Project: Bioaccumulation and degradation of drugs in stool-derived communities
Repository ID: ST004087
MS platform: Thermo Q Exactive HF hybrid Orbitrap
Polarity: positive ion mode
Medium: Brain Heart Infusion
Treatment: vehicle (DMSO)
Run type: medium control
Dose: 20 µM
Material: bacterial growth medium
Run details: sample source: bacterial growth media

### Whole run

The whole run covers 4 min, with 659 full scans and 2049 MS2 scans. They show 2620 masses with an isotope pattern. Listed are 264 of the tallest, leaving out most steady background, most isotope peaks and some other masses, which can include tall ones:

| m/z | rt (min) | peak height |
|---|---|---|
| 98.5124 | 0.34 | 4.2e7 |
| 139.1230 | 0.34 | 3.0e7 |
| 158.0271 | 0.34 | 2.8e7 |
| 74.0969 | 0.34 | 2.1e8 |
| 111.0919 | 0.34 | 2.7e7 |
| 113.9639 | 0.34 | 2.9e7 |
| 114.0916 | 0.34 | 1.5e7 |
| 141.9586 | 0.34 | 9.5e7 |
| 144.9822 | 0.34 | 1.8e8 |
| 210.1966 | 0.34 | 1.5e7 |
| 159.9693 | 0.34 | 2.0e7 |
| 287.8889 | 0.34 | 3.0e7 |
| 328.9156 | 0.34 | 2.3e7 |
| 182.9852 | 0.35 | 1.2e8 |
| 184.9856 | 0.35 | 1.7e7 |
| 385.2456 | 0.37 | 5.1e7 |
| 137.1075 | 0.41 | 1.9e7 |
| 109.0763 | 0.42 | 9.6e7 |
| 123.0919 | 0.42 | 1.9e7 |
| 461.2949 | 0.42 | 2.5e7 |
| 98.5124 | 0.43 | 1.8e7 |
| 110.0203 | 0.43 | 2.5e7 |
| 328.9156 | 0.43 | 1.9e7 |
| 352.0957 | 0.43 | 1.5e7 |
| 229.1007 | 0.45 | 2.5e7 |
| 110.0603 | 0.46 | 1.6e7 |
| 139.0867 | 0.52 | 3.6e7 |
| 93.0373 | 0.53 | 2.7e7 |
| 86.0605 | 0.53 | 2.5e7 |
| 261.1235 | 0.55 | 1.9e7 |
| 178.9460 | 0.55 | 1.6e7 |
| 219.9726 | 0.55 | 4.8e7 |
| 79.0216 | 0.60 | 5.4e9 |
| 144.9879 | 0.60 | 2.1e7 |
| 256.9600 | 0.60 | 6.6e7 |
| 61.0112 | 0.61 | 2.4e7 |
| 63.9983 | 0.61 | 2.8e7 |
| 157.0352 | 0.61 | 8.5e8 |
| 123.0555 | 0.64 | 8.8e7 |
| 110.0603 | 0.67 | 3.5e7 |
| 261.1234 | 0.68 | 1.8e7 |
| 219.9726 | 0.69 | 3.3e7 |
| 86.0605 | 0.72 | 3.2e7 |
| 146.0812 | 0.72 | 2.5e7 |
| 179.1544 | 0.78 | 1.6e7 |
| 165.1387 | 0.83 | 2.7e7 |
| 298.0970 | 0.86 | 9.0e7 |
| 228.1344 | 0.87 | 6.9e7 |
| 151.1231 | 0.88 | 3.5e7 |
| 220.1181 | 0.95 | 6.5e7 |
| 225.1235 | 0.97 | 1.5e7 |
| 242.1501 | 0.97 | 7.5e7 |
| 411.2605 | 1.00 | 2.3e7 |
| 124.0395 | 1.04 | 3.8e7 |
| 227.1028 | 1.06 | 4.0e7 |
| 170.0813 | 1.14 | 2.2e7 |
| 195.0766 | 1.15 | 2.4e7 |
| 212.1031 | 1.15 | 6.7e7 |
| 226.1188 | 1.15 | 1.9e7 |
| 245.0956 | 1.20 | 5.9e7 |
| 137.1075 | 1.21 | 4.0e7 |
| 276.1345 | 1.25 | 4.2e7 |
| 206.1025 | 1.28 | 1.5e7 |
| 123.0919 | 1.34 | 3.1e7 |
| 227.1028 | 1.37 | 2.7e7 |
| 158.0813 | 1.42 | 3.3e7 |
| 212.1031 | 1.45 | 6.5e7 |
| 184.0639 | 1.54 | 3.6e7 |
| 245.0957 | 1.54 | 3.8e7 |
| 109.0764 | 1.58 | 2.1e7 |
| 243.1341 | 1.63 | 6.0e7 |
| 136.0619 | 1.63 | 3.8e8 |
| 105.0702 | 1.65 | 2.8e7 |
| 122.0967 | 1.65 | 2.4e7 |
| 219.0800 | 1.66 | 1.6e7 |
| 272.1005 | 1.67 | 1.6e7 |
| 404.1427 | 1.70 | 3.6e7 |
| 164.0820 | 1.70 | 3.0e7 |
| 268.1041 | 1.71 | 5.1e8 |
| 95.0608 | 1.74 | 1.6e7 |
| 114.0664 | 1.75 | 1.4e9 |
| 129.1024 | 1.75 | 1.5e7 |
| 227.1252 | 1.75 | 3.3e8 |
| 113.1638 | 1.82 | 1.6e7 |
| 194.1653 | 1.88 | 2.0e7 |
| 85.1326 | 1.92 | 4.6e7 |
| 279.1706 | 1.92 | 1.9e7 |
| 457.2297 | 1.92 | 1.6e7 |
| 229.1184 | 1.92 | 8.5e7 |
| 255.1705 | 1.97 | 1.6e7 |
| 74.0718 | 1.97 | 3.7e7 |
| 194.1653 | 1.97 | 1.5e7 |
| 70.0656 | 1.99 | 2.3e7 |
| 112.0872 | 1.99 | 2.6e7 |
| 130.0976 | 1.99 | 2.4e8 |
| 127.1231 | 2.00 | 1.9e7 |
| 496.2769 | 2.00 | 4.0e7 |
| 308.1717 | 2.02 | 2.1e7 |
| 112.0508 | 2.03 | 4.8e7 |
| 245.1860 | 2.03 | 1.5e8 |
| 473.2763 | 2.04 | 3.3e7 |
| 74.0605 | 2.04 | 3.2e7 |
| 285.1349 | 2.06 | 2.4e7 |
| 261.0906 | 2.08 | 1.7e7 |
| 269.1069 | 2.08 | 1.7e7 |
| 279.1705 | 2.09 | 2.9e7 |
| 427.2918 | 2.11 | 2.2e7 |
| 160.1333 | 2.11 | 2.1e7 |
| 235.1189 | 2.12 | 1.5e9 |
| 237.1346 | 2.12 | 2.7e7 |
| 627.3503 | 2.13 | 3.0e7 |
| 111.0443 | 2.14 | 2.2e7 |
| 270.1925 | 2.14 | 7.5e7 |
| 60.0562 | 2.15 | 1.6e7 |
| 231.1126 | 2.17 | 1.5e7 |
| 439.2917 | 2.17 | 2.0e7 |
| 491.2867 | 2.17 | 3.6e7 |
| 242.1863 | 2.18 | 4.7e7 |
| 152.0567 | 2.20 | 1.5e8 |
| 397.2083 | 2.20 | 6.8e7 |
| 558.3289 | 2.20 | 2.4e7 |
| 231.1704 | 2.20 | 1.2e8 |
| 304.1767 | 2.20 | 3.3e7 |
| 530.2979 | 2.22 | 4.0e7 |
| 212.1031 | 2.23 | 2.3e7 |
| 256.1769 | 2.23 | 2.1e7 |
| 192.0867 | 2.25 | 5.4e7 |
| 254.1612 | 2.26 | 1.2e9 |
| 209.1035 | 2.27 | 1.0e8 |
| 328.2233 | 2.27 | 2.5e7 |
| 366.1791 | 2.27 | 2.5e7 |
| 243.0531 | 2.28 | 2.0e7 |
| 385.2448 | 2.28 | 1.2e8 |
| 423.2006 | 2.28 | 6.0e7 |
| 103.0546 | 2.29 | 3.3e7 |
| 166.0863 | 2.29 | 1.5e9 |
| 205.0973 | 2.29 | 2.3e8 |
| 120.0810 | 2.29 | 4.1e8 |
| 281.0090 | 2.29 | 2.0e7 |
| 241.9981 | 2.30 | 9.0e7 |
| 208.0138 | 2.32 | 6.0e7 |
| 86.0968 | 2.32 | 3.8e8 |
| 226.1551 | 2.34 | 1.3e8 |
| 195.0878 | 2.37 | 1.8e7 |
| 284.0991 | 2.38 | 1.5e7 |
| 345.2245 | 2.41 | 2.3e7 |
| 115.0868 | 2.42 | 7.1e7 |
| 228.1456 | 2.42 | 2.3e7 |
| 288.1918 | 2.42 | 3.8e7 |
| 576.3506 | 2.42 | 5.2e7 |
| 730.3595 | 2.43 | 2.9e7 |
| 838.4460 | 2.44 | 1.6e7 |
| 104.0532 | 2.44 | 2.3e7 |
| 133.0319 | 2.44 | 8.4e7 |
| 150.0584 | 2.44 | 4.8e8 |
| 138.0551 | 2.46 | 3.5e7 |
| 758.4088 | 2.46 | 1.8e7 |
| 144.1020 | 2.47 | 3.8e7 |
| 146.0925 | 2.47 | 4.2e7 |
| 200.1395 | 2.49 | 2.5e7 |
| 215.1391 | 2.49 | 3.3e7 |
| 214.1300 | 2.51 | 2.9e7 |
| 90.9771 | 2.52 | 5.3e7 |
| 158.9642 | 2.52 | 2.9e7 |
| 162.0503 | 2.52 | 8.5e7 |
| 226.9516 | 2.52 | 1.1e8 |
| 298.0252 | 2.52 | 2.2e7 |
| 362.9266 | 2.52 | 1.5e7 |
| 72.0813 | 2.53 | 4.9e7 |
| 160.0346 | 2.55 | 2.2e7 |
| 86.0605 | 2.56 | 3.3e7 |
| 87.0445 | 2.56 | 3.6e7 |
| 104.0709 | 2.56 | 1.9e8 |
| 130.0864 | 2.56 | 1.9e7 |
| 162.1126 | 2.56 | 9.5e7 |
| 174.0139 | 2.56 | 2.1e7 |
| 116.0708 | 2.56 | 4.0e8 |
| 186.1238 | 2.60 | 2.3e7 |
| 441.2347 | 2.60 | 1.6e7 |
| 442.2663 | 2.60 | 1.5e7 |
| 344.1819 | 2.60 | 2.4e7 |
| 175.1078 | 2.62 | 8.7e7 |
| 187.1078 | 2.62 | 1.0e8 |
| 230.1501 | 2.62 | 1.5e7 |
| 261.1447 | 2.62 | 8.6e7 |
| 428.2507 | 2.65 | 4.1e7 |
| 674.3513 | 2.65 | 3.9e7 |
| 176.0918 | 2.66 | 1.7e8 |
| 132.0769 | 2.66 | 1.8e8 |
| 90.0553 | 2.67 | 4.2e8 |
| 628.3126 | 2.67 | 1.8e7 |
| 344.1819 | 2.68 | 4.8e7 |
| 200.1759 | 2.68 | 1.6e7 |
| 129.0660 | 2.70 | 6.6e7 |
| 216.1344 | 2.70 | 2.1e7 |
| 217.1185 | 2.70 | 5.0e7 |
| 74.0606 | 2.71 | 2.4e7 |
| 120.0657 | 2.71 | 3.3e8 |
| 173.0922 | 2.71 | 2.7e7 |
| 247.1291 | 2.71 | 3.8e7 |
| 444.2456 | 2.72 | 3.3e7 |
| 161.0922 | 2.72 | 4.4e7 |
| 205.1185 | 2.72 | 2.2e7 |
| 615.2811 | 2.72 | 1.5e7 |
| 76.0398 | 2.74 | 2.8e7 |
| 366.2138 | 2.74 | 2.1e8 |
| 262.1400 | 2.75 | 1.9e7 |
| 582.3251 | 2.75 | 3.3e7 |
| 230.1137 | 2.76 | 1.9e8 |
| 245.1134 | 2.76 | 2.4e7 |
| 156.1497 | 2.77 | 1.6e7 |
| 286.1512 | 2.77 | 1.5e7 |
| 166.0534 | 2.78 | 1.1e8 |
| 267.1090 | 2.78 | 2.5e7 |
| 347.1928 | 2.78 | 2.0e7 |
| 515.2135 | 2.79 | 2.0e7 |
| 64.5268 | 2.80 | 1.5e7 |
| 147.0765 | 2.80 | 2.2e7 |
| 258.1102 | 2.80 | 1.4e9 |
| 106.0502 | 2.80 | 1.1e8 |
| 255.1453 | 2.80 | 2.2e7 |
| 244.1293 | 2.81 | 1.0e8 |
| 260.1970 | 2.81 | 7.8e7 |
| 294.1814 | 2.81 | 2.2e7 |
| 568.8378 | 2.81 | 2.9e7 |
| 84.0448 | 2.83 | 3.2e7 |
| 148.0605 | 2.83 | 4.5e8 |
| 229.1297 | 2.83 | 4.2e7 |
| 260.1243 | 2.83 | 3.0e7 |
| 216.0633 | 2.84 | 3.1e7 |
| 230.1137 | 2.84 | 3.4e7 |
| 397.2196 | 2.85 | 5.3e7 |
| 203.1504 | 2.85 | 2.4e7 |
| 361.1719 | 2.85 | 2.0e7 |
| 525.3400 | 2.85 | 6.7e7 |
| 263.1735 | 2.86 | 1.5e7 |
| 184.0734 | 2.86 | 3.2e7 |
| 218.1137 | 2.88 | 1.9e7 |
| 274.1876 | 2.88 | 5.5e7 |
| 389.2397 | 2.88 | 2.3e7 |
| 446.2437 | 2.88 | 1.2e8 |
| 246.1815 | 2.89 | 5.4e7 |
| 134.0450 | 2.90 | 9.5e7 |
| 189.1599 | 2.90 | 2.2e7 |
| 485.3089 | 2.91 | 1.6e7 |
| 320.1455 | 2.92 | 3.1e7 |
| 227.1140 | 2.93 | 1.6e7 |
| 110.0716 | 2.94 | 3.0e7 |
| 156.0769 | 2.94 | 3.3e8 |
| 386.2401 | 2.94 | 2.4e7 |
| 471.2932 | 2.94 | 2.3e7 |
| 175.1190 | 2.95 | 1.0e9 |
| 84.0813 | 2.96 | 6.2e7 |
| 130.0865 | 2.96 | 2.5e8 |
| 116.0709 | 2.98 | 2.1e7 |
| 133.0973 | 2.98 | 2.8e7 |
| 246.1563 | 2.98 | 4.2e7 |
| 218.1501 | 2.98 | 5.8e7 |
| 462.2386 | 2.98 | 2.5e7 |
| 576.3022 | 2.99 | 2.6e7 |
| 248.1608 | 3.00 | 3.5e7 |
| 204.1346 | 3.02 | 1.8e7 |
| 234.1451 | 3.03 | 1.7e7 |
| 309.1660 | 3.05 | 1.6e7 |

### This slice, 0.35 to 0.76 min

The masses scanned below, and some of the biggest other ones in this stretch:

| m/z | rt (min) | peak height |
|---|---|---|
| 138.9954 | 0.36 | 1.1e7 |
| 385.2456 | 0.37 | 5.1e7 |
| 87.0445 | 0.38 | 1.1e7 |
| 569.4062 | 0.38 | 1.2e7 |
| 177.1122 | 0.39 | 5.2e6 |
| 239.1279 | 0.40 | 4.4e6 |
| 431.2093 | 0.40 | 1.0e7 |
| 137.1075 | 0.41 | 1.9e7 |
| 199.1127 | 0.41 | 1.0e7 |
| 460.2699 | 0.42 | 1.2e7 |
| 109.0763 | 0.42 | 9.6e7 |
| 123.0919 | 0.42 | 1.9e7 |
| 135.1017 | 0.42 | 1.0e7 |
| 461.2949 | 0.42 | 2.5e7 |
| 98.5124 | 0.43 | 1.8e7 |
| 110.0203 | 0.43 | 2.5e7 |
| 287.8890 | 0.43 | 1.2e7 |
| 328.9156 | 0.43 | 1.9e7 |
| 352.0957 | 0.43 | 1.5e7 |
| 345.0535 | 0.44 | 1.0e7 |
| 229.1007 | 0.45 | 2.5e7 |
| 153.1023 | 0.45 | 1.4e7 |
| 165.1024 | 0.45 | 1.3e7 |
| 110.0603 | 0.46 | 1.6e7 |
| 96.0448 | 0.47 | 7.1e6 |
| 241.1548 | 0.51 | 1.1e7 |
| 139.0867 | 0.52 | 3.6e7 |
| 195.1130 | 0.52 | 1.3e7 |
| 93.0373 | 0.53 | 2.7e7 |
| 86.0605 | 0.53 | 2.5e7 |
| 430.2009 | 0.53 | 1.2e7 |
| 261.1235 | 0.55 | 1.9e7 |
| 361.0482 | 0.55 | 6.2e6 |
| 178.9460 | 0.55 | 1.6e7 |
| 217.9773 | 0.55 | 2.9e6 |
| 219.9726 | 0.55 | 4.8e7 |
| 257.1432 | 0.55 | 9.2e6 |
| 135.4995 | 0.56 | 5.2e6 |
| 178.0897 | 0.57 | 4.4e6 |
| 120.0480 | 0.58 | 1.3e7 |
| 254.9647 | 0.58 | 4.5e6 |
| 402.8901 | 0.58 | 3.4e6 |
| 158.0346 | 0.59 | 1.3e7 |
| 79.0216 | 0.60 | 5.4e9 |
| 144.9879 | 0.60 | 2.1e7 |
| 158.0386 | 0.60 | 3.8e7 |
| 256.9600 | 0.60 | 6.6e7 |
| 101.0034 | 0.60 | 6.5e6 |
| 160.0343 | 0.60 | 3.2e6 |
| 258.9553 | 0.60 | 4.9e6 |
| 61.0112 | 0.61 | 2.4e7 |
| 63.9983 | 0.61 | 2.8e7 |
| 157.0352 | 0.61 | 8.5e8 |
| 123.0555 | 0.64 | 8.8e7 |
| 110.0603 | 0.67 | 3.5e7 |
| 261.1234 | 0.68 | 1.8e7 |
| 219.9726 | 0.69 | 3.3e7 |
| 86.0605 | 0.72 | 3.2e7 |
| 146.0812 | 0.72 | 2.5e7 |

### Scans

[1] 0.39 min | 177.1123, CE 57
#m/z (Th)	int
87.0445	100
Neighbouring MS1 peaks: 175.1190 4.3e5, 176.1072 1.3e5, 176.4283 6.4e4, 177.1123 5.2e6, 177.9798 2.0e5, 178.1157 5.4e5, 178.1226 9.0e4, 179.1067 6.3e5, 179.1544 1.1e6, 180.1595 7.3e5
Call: Ion C8H17O4+, likely [M+H]+ of C8H16O4; structure open. Estimated probability 0.99.
Peak assignments: 87.0445 = C4H7O2+ (C4H10O2 lost)
Ranked candidates for C8H16O4 [M+H]+: 46% 2-(2-ethoxyethoxy)ethyl acetate, CCOCCOCCOC(C)=O; 54% something else

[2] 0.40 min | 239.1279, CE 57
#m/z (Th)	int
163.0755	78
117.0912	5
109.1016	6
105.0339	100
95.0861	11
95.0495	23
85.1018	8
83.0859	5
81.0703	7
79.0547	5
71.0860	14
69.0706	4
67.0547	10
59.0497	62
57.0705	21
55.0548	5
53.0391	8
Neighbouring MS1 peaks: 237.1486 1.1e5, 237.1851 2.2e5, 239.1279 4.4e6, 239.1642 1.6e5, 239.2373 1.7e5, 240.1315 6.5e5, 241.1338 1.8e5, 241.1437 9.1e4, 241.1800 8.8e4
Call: Ion C13H19O4+, likely [M+H]+ of C13H18O4; structure open. Estimated probability 0.92. Likely class: Benzene and substituted derivatives.
Peak assignments: 163.0755 = C10H11O2+ (C3H8O2 lost); 117.0912 = C6H13O2+; 109.1016 = C8H13+; 105.0339 = C7H5O+; 95.0861 = C7H11+; 95.0495 = C6H7O+; 85.1018 = C6H13+; 83.0859 = C6H11+; 81.0703 = C6H9+; 79.0547 = C6H7+; 71.0860 = C5H11+; 69.0706 = C5H9+; 67.0547 = C5H7+; 59.0497 = C3H7O+; 57.0705 = C4H9+; 55.0548 = C4H7+; 53.0391 = C4H5+

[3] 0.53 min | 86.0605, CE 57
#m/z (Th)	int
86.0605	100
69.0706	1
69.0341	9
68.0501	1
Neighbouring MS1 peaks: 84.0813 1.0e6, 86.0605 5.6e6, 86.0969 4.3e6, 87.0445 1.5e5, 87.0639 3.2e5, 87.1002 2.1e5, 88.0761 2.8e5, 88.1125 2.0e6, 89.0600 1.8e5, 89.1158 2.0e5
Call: [M+H]+ of C4H7NO; a weak lead is 2-Pyrrolidinone, OC1=NCCC1 or something close to it. Estimated probability 0.66.
Peak assignments: 86.0605 = C4H8NO+ precursor; 69.0341 = C4H5O+ (NH3 lost); 68.0501 = C4H6N+ (H2O lost)
Ranked candidates: 44% 2-Pyrrolidinone, OC1=NCCC1 as [M+H]+; 5% gamma-Aminobutyric acid, NCCCC(=O)O as [M+H-H2O]+; 51% something else

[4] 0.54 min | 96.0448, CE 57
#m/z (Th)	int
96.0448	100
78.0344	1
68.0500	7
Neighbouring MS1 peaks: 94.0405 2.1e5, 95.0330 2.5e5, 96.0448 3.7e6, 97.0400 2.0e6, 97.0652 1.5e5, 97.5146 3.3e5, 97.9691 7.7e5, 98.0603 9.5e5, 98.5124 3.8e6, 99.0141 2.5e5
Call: Ion formula C5H6NO+; adduct and structure open. Possibly formed in the source. Estimated probability 1.00.
Peak assignments: 96.0448 = C5H6NO+ precursor; 78.0344 = C5H4N+ (H2O lost); 68.0500 = C4H6N+ (CO lost)

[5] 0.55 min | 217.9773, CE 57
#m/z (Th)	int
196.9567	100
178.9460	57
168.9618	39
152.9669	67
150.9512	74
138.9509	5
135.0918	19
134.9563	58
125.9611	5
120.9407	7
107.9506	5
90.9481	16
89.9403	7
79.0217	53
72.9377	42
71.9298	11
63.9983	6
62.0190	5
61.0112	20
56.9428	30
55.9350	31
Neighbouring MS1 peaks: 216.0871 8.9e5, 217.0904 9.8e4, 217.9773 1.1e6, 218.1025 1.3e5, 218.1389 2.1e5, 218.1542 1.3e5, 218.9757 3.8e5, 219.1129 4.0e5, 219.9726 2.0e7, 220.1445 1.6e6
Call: Reads as inorganic or metal-containing ion. Estimated probability 0.80.

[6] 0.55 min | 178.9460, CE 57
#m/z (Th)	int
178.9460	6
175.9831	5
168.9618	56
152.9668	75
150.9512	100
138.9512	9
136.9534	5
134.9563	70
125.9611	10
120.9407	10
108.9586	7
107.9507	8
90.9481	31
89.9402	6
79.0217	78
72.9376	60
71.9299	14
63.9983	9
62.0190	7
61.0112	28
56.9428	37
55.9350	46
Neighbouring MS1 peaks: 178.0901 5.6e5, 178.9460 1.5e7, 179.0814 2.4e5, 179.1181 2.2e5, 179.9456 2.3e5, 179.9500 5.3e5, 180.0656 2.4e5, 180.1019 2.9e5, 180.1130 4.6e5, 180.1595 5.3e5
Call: Reads as inorganic or metal-containing ion. Estimated probability 0.80.

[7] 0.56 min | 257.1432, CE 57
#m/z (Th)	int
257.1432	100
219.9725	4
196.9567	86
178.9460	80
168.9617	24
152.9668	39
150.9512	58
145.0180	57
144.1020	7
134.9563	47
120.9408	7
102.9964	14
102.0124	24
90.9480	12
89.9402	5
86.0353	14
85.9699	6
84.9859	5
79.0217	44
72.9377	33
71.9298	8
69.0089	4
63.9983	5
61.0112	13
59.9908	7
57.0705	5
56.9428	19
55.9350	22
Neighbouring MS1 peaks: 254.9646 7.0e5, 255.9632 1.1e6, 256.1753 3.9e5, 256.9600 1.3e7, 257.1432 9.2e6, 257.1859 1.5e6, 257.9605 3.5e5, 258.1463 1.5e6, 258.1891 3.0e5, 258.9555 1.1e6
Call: Ion formula C11H21N4OS+; adduct and structure open. A better scan would help confirm this. Some main peaks are unassigned, so the spectrum may be mixed. The spectrum may be mixed.

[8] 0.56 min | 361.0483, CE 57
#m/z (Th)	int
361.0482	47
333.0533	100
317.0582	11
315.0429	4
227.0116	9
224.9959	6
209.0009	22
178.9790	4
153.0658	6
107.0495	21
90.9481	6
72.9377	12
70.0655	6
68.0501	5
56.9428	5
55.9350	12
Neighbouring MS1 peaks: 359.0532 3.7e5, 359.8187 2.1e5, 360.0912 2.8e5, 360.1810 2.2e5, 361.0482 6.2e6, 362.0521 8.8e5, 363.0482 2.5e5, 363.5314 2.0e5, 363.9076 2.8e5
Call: Reads as iron adduct ion (FeC15H17N2O5+). Estimated probability 0.82.

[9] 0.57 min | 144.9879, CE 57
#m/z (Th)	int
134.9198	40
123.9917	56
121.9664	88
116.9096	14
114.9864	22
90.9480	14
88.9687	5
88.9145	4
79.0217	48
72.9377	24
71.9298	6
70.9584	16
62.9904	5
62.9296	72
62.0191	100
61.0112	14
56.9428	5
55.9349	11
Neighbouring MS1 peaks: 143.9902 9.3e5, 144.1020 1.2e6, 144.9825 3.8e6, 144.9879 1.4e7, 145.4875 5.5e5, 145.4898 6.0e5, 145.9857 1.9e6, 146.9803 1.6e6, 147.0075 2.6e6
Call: Reads as inorganic or metal-containing ion. Estimated probability 0.80.

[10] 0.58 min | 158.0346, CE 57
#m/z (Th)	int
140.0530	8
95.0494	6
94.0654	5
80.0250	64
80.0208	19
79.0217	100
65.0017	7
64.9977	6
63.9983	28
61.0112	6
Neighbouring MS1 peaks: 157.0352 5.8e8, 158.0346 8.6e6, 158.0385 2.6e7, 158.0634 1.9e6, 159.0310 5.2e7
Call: Low-mass fragments fit 95.0494 C6H7O+, 80.0250 C3H2N3+. No confident formula. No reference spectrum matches. The spectrum may be mixed.

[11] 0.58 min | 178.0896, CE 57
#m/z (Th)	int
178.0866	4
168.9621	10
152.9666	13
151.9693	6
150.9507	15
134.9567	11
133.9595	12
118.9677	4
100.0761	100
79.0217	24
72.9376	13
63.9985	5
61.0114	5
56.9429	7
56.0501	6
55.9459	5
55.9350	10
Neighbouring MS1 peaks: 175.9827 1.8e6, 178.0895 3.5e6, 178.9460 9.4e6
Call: Ion C7H16NO2S+, likely [M+H]+ of C7H15NO2S; structure open. A better scan would help confirm this. Estimated probability 0.89.
Peak assignments: 100.0761 = C5H10NO+ (C2H6OS lost); 79.0217 = C2H7OS+ (C5H9NO lost); 61.0114 = C2H5S+; 56.0501 = C3H6N+

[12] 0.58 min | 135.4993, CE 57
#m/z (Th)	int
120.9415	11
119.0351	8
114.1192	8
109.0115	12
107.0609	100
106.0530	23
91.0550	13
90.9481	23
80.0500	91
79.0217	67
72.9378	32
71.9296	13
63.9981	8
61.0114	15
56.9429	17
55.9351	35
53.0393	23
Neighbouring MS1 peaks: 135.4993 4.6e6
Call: No confident formula. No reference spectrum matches.

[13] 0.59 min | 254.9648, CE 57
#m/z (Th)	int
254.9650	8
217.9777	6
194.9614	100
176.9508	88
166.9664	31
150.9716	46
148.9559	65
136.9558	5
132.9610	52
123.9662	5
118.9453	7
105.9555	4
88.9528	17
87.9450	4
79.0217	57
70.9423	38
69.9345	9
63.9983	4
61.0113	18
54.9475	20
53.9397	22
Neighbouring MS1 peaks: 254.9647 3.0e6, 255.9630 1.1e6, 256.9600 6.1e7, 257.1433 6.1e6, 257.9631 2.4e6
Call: Reads as inorganic or metal-containing ion. Estimated probability 0.80.

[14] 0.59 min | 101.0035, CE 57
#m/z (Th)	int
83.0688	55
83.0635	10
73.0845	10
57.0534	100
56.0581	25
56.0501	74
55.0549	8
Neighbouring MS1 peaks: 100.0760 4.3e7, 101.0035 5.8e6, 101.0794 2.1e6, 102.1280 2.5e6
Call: Ion formula C2H6NaOS+; adduct and structure open. This ion alone may not settle the call.

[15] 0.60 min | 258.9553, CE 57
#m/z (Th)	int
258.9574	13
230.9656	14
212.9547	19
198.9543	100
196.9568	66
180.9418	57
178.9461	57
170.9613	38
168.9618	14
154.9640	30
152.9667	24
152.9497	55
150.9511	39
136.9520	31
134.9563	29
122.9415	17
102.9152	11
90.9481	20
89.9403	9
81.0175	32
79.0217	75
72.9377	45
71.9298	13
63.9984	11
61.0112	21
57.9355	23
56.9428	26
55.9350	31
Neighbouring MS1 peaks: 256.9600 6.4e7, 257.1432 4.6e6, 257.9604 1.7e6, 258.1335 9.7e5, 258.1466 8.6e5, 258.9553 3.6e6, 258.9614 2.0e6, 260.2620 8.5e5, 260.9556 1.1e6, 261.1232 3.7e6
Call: Reads as inorganic or metal-containing ion. Estimated probability 0.80.

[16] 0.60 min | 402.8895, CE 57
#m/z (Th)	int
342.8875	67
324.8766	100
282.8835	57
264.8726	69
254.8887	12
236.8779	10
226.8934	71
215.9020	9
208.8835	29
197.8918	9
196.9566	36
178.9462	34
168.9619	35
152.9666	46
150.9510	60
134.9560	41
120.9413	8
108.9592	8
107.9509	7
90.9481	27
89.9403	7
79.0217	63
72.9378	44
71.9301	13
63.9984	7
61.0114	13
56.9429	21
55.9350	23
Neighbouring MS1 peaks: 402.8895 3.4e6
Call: Reads as inorganic or metal-containing ion. Estimated probability 0.80.

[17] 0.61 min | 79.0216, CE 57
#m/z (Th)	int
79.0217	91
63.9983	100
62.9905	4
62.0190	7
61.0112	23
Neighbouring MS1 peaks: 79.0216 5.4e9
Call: [M+H]+ of C2H6OS: Dimethyl sulfoxide, C[S+](C)[O-]. Estimated probability 0.90.
Peak assignments: 79.0217 = C2H7OS+ precursor; 62.9905 = CH3OS+ (CH4 lost); 61.0112 = C2H5S+ (H2O lost)
Ranked candidates for C2H6OS [M+H]+: 90% Dimethyl sulfoxide, C[S+](C)[O-]; 10% something else

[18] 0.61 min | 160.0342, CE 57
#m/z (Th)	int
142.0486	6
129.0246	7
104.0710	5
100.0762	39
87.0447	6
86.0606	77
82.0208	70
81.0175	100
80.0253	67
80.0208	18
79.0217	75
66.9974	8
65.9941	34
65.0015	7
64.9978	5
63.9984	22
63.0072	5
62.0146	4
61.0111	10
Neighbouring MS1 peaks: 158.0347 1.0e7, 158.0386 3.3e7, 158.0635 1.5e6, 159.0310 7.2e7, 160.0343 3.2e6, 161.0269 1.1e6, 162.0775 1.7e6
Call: No confident formula. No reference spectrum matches.

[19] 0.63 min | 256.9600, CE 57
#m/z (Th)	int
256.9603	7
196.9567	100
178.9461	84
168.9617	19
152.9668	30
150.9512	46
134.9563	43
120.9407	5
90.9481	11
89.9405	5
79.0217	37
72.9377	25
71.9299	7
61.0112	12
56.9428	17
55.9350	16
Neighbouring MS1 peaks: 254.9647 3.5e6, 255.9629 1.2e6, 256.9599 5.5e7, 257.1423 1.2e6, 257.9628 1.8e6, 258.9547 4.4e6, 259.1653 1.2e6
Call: Reads as inorganic or metal-containing ion. Estimated probability 0.80.

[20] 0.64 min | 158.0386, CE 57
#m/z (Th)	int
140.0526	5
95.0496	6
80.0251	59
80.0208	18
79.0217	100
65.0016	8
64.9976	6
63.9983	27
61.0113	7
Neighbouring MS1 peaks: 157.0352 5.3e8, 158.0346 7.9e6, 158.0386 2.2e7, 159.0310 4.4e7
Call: Ion formula C4H13O2S2+; adduct and structure open. The selected precursor is its M+1 isotope peak. Estimated probability 0.96.

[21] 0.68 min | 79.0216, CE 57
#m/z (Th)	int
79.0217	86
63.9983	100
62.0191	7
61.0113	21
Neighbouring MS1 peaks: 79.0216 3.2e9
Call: [M+H]+ of C2H6OS: Dimethyl sulfoxide, C[S+](C)[O-]. Estimated probability 0.90.
Peak assignments: 79.0217 = C2H7OS+ precursor; 61.0113 = C2H5S+ (H2O lost)
Ranked candidates for C2H6OS [M+H]+: 90% Dimethyl sulfoxide, C[S+](C)[O-]; 10% something else

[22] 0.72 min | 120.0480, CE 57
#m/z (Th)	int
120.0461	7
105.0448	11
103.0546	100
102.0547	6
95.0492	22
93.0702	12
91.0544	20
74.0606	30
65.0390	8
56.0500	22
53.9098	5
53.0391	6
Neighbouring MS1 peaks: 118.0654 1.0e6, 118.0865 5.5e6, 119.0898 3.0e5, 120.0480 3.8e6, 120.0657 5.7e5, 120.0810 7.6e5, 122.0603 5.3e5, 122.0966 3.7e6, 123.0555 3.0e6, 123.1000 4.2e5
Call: Best ion formula, uncertain: C4H10NOS+. This ion alone may not settle the call.

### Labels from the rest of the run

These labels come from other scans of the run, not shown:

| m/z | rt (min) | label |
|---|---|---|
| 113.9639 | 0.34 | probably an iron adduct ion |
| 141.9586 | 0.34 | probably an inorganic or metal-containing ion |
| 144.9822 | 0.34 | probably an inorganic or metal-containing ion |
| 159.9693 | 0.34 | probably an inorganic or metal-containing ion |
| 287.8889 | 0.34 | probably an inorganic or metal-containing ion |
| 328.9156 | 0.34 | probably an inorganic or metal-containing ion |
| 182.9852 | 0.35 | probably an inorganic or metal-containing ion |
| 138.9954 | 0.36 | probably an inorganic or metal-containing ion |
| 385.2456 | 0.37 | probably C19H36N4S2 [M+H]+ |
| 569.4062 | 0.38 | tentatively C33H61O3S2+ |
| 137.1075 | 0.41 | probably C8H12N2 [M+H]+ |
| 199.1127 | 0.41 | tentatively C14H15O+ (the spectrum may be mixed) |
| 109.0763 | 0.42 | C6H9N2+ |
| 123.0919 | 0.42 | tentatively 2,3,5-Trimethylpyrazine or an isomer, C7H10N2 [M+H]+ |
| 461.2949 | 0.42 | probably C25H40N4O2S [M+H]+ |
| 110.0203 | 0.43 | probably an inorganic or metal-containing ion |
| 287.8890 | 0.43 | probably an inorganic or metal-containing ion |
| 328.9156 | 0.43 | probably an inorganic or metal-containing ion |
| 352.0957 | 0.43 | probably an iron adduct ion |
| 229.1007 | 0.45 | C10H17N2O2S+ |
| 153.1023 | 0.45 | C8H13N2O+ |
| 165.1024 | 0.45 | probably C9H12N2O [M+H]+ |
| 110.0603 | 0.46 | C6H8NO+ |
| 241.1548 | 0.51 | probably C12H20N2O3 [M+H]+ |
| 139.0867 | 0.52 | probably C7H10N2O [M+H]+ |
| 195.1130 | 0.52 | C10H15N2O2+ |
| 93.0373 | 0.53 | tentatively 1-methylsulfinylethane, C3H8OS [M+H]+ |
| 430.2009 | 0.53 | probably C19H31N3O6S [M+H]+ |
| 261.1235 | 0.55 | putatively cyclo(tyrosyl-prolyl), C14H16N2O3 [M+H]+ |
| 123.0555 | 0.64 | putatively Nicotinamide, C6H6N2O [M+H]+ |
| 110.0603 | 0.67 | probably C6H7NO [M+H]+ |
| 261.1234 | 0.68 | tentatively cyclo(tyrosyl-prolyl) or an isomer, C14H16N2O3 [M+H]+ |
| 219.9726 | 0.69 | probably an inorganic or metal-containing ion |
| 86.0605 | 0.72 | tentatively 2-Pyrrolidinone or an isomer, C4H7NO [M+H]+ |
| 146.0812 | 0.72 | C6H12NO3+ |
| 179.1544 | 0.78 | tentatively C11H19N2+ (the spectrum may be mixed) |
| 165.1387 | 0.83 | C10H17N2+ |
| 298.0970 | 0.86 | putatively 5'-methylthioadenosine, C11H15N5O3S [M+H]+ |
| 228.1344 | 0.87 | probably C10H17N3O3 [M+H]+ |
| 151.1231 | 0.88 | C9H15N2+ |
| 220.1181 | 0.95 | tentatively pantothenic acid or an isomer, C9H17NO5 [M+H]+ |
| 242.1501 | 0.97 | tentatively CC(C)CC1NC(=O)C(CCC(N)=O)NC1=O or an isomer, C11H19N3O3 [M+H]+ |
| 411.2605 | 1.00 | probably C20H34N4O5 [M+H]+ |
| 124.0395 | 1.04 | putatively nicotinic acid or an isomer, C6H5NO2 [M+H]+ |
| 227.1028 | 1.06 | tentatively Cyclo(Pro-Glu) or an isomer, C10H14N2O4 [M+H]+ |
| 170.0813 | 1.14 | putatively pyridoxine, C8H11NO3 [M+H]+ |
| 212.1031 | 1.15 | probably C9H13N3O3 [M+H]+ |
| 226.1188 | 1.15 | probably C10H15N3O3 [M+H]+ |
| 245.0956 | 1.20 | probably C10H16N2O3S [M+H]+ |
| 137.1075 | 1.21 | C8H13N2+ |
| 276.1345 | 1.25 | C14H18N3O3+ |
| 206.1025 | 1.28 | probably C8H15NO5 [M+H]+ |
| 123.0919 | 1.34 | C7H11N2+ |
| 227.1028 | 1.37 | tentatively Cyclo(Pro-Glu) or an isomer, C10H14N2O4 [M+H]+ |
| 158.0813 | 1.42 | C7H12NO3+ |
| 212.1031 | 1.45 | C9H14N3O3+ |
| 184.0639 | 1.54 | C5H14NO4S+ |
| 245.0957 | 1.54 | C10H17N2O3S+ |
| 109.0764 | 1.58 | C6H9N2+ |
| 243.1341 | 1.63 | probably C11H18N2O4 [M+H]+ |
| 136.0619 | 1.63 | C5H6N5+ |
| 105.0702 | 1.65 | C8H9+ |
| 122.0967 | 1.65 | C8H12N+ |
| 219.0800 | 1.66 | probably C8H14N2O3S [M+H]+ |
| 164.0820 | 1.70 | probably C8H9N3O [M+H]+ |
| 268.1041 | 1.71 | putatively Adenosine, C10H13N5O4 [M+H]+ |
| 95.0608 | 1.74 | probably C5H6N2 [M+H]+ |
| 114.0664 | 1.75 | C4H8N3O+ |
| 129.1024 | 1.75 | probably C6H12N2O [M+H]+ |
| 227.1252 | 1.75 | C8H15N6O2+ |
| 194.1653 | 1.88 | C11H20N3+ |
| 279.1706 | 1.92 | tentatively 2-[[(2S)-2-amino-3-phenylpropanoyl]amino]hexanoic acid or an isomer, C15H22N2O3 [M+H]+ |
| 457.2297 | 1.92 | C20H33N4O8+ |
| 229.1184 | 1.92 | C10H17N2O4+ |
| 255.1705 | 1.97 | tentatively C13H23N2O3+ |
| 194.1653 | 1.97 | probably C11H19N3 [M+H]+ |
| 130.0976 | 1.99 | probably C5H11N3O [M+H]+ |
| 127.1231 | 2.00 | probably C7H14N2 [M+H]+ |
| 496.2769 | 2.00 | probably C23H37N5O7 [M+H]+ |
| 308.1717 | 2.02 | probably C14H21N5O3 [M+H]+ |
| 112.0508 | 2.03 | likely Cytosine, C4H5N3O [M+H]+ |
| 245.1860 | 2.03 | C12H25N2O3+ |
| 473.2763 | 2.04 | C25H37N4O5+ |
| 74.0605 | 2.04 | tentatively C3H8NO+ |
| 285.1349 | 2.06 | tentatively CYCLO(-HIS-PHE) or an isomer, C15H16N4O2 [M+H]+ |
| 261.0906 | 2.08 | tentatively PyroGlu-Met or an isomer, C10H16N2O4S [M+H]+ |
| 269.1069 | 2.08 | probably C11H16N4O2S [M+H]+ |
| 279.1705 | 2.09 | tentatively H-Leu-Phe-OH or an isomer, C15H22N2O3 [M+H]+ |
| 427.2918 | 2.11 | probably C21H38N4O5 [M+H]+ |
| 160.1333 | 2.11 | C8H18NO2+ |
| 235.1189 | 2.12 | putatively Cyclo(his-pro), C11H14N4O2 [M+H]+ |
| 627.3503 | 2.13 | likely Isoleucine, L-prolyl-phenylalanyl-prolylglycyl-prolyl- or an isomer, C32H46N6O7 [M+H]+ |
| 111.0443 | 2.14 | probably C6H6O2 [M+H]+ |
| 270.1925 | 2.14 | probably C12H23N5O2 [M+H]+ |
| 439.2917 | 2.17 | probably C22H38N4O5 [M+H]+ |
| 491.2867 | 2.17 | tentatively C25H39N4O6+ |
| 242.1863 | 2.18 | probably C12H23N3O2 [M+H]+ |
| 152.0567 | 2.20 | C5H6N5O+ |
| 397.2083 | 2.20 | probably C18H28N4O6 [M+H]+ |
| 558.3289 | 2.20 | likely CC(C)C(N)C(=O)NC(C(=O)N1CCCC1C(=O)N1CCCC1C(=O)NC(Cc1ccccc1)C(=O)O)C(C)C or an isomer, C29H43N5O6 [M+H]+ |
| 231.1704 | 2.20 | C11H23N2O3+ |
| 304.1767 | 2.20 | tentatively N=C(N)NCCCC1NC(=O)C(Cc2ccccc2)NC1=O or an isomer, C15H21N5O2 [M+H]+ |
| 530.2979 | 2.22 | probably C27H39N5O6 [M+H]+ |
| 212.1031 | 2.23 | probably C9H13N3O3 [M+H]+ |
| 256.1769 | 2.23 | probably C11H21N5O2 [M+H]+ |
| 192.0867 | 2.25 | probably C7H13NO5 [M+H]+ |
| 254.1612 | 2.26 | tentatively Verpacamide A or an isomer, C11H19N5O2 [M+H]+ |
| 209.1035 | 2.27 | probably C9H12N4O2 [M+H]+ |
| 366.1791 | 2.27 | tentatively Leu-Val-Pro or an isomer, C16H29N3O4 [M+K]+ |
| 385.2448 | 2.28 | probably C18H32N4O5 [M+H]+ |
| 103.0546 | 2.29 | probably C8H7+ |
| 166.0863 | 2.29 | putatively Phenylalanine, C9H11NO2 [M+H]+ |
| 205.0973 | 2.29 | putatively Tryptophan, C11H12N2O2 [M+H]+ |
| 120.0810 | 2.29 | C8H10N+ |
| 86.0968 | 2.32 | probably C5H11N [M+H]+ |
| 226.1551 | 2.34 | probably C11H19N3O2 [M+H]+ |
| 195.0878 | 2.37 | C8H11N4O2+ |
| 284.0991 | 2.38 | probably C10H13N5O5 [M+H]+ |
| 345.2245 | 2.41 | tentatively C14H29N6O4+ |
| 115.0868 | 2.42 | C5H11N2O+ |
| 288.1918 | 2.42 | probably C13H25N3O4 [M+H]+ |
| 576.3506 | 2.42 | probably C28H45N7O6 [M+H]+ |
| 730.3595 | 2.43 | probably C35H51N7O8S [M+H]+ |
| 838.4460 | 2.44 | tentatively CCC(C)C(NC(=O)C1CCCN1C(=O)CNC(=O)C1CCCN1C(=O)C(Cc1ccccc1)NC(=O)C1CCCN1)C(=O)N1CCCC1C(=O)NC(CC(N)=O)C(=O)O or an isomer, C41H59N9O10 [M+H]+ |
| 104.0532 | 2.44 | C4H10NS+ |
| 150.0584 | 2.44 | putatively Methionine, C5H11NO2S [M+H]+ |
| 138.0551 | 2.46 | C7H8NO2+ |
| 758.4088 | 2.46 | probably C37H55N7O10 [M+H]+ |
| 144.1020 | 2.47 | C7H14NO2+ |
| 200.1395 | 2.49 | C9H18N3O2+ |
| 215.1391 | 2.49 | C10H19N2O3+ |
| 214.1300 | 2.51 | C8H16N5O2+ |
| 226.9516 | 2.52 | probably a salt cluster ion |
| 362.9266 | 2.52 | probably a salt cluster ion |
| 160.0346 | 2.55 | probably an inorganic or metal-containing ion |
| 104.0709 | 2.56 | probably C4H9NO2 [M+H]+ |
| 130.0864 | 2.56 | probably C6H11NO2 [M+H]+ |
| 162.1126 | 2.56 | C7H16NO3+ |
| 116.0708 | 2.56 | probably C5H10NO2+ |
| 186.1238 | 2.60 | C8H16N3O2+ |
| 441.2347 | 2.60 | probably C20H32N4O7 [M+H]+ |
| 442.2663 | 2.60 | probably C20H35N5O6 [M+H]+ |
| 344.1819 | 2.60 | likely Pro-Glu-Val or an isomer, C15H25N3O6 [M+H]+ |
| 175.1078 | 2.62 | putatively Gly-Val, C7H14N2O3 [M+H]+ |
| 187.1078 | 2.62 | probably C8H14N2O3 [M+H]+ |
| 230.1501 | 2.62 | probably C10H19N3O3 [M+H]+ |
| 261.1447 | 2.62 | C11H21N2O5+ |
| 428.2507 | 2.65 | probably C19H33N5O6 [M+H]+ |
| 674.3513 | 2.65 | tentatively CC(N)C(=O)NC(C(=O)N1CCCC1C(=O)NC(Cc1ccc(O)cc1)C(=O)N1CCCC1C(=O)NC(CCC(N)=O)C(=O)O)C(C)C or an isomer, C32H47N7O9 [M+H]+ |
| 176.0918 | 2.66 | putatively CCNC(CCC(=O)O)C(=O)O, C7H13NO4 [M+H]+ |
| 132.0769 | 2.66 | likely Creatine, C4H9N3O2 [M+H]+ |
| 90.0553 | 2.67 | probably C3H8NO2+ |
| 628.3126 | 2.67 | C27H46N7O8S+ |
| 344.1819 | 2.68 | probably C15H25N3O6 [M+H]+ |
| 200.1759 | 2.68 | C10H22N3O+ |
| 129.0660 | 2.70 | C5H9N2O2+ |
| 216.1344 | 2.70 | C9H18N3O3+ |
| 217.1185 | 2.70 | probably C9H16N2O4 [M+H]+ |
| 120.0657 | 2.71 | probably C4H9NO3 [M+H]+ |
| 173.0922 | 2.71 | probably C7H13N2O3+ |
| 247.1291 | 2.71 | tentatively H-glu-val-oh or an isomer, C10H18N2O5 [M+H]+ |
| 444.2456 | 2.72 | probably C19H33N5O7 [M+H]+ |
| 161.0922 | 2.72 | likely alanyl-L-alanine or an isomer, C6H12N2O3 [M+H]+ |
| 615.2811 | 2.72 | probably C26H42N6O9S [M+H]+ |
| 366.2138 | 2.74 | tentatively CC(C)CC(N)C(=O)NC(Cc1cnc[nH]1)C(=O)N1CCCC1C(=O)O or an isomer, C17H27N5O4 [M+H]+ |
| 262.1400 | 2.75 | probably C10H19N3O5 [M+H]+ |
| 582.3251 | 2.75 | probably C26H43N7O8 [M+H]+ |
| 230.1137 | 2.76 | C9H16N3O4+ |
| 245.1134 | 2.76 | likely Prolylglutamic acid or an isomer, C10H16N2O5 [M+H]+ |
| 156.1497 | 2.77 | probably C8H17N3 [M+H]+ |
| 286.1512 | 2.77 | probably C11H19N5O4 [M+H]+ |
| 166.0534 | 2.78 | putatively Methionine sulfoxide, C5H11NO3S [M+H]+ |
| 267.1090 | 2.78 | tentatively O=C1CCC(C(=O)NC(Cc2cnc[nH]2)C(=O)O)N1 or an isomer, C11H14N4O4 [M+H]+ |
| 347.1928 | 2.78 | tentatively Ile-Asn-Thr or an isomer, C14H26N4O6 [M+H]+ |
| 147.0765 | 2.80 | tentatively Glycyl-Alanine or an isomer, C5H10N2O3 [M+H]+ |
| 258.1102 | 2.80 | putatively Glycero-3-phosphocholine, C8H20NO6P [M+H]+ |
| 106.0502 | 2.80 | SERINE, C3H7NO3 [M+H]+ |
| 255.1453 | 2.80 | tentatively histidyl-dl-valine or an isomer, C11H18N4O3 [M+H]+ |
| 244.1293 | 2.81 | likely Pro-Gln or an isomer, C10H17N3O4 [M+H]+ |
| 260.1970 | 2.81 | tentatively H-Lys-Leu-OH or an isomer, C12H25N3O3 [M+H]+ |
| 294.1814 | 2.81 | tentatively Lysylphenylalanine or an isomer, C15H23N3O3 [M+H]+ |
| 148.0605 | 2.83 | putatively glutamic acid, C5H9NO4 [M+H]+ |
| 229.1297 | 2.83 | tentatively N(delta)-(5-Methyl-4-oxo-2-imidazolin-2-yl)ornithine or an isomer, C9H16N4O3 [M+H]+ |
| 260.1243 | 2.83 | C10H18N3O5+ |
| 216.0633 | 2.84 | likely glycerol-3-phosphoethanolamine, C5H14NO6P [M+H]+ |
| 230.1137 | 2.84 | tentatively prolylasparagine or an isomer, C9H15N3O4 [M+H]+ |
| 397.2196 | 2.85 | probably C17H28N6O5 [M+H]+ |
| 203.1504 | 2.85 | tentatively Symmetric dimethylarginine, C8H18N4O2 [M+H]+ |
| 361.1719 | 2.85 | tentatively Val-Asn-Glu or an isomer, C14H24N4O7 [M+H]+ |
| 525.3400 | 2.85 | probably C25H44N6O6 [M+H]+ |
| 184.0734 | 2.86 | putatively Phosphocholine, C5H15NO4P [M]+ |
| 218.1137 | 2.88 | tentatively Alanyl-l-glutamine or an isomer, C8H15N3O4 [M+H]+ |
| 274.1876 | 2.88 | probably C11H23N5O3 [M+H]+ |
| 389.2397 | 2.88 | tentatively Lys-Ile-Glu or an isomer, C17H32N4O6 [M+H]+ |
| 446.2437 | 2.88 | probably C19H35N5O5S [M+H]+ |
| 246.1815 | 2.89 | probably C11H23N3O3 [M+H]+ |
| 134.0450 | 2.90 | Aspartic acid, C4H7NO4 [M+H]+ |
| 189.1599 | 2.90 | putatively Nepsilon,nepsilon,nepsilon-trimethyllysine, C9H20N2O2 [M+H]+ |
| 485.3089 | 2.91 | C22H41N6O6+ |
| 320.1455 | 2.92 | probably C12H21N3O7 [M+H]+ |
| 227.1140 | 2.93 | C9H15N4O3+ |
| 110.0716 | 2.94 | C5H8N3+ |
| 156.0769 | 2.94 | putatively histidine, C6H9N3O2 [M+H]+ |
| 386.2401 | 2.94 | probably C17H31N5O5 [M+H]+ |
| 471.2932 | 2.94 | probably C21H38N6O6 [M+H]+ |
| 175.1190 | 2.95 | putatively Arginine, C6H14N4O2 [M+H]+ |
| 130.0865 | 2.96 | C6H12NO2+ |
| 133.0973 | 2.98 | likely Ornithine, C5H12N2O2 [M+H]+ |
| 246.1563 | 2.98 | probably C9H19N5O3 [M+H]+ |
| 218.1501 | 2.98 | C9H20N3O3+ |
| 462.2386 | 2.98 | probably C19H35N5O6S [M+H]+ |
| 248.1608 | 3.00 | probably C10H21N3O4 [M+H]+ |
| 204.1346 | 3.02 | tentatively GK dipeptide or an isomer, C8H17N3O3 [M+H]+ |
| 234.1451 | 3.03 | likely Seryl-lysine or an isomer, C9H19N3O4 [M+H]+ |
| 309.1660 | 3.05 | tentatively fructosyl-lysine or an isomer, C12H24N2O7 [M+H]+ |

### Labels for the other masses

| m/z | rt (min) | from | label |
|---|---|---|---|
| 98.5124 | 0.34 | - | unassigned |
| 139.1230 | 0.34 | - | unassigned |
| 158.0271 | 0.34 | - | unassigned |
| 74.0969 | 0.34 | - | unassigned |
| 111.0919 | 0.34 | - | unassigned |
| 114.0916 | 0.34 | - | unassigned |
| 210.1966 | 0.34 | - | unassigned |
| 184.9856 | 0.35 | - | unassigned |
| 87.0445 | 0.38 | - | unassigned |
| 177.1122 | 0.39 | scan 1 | probably C8H16O4 [M+H]+ |
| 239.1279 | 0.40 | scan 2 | probably C13H18O4 [M+H]+ |
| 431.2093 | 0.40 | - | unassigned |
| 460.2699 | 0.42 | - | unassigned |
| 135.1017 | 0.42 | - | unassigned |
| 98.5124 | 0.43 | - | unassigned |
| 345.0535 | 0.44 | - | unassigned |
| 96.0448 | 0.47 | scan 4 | C5H6NO+ |
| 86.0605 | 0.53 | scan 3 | tentatively 2-Pyrrolidinone or an isomer, C4H7NO [M+H]+ |
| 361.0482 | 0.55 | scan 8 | probably an iron adduct ion |
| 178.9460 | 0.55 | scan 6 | probably an inorganic or metal-containing ion |
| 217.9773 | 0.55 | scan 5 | probably an inorganic or metal-containing ion |
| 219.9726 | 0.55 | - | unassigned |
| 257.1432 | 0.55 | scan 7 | probably C11H21N4OS+ (the spectrum may be mixed) |
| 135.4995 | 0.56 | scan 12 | unassigned |
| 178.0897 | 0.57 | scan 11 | probably C7H15NO2S [M+H]+ |
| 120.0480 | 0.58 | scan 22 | tentatively C4H10NOS+ |
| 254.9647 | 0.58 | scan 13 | probably an inorganic or metal-containing ion |
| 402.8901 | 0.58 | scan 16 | probably an inorganic or metal-containing ion |
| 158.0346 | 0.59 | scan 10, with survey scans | probably an isotope peak of 157.0352 |
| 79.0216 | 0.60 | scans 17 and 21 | Dimethyl sulfoxide, C2H6OS [M+H]+, usually a lab contaminant |
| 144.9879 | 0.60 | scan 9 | probably an inorganic or metal-containing ion |
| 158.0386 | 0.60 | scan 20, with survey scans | probably an isotope peak of 157.0352 |
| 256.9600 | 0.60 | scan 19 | probably an inorganic or metal-containing ion |
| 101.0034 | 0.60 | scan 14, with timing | probably [M+Na]+ of the molecule that gives 79.0216 (Dimethyl sulfoxide), usually a lab contaminant |
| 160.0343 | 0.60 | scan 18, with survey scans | probably an isotope peak of 157.0352 |
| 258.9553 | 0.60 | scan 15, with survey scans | probably an isotope peak of 256.9600 |
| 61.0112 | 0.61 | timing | probably [M+H-H2O]+ of the molecule that gives 79.0216 (Dimethyl sulfoxide), usually a lab contaminant |
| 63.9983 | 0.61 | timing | probably an in-source fragment of the molecule that gives 79.0216 (Dimethyl sulfoxide), usually a lab contaminant |
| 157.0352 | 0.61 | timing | probably [2M+H]+ of the molecule that gives 79.0216 (Dimethyl sulfoxide), usually a lab contaminant |
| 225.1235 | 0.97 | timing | probably [M+H-NH3]+ of the molecule that gives 242.1501 (tentatively CC(C)CC1NC(=O)C(CCC(N)=O)NC1=O or an isomer) |
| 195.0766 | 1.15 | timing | probably [M+H-NH3]+ of the molecule that gives 212.1031 (C9H13N3O3) |
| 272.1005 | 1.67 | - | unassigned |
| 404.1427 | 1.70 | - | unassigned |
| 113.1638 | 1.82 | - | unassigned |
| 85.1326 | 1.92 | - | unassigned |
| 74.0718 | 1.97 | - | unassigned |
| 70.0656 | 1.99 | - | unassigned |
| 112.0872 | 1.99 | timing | probably [M+H-H2O]+ of the molecule that gives 130.0976 (C5H11N3O) |
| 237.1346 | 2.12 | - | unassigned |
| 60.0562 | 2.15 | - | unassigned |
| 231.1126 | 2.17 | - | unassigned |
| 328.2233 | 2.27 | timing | probably [M+H]+ of the molecule that gives 366.1791 (tentatively Leu-Val-Pro or an isomer) |
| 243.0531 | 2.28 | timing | probably [M+K]+ of the molecule that gives 205.0973 (putatively Tryptophan) |
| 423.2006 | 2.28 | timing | probably [M+K]+ of the molecule that gives 385.2448 (C18H32N4O5) |
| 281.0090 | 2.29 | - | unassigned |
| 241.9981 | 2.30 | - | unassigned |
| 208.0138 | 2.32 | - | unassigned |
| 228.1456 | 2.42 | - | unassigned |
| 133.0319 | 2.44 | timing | probably [M+H-NH3]+ of the molecule that gives 150.0584 (putatively Methionine) |
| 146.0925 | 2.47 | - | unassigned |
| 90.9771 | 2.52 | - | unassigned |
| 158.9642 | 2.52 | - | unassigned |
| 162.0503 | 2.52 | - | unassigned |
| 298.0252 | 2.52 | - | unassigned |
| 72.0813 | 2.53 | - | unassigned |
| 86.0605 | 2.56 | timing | probably [M+H-H2O]+ of the molecule that gives 104.0709 (C4H9NO2) |
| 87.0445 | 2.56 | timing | probably [M+H-NH3]+ of the molecule that gives 104.0709 (C4H9NO2) |
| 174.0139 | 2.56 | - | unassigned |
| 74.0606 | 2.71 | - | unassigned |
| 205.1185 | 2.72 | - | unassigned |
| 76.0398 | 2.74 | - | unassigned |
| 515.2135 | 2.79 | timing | probably [2M+H]+ of the molecule that gives 258.1102 (putatively Glycero-3-phosphocholine) |
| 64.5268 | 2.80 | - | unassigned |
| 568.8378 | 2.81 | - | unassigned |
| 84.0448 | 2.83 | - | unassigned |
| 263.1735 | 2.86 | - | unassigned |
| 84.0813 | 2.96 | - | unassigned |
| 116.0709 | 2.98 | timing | probably [M+H-NH3]+ of the molecule that gives 133.0973 (likely Ornithine) |
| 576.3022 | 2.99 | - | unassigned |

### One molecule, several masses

- At 0.60 min, 5 masses probably come from one molecule, Dimethyl sulfoxide (C2H6OS), usually a lab contaminant: 79.0216 [M+H]+, 101.0034 [M+Na]+, 61.0112 [M+H-H2O]+, 157.0352 [2M+H]+ and 63.9983 fragment.
- At 0.97 min, 2 masses probably come from one molecule, tentatively CC(C)CC1NC(=O)C(CCC(N)=O)NC1=O or an isomer (C11H19N3O3): 242.1501 [M+H]+ and 225.1235 [M+H-NH3]+.
- At 1.15 min, 2 masses probably come from one molecule, C9H13N3O3: 212.1031 [M+H]+ and 195.0766 [M+H-NH3]+.
- At 1.99 min, 2 masses probably come from one molecule, C5H11N3O: 130.0976 [M+H]+ and 112.0872 [M+H-H2O]+.
- At 2.27 min, 2 masses probably come from one molecule, tentatively Leu-Val-Pro or an isomer (C16H29N3O4): 366.1791 [M+K]+ and 328.2233 [M+H]+.
- At 2.28 min, 2 masses probably come from one molecule, C18H32N4O5: 385.2448 [M+H]+ and 423.2006 [M+K]+.
- At 2.29 min, 2 masses probably come from one molecule, putatively Tryptophan (C11H12N2O2): 205.0973 [M+H]+ and 243.0531 [M+K]+.
- At 2.44 min, 2 masses probably come from one molecule, putatively Methionine (C5H11NO2S): 150.0584 [M+H]+ and 133.0319 [M+H-NH3]+.
- At 2.56 min, 3 masses probably come from one molecule, C4H9NO2: 104.0709 [M+H]+, 86.0605 [M+H-H2O]+ and 87.0445 [M+H-NH3]+.
- At 2.80 min, 2 masses probably come from one molecule, putatively Glycero-3-phosphocholine (C8H20NO6P): 258.1102 [M+H]+ and 515.2135 [2M+H]+.
- At 2.98 min, 2 masses probably come from one molecule, likely Ornithine (C5H12N2O2): 133.0973 [M+H]+ and 116.0709 [M+H-NH3]+.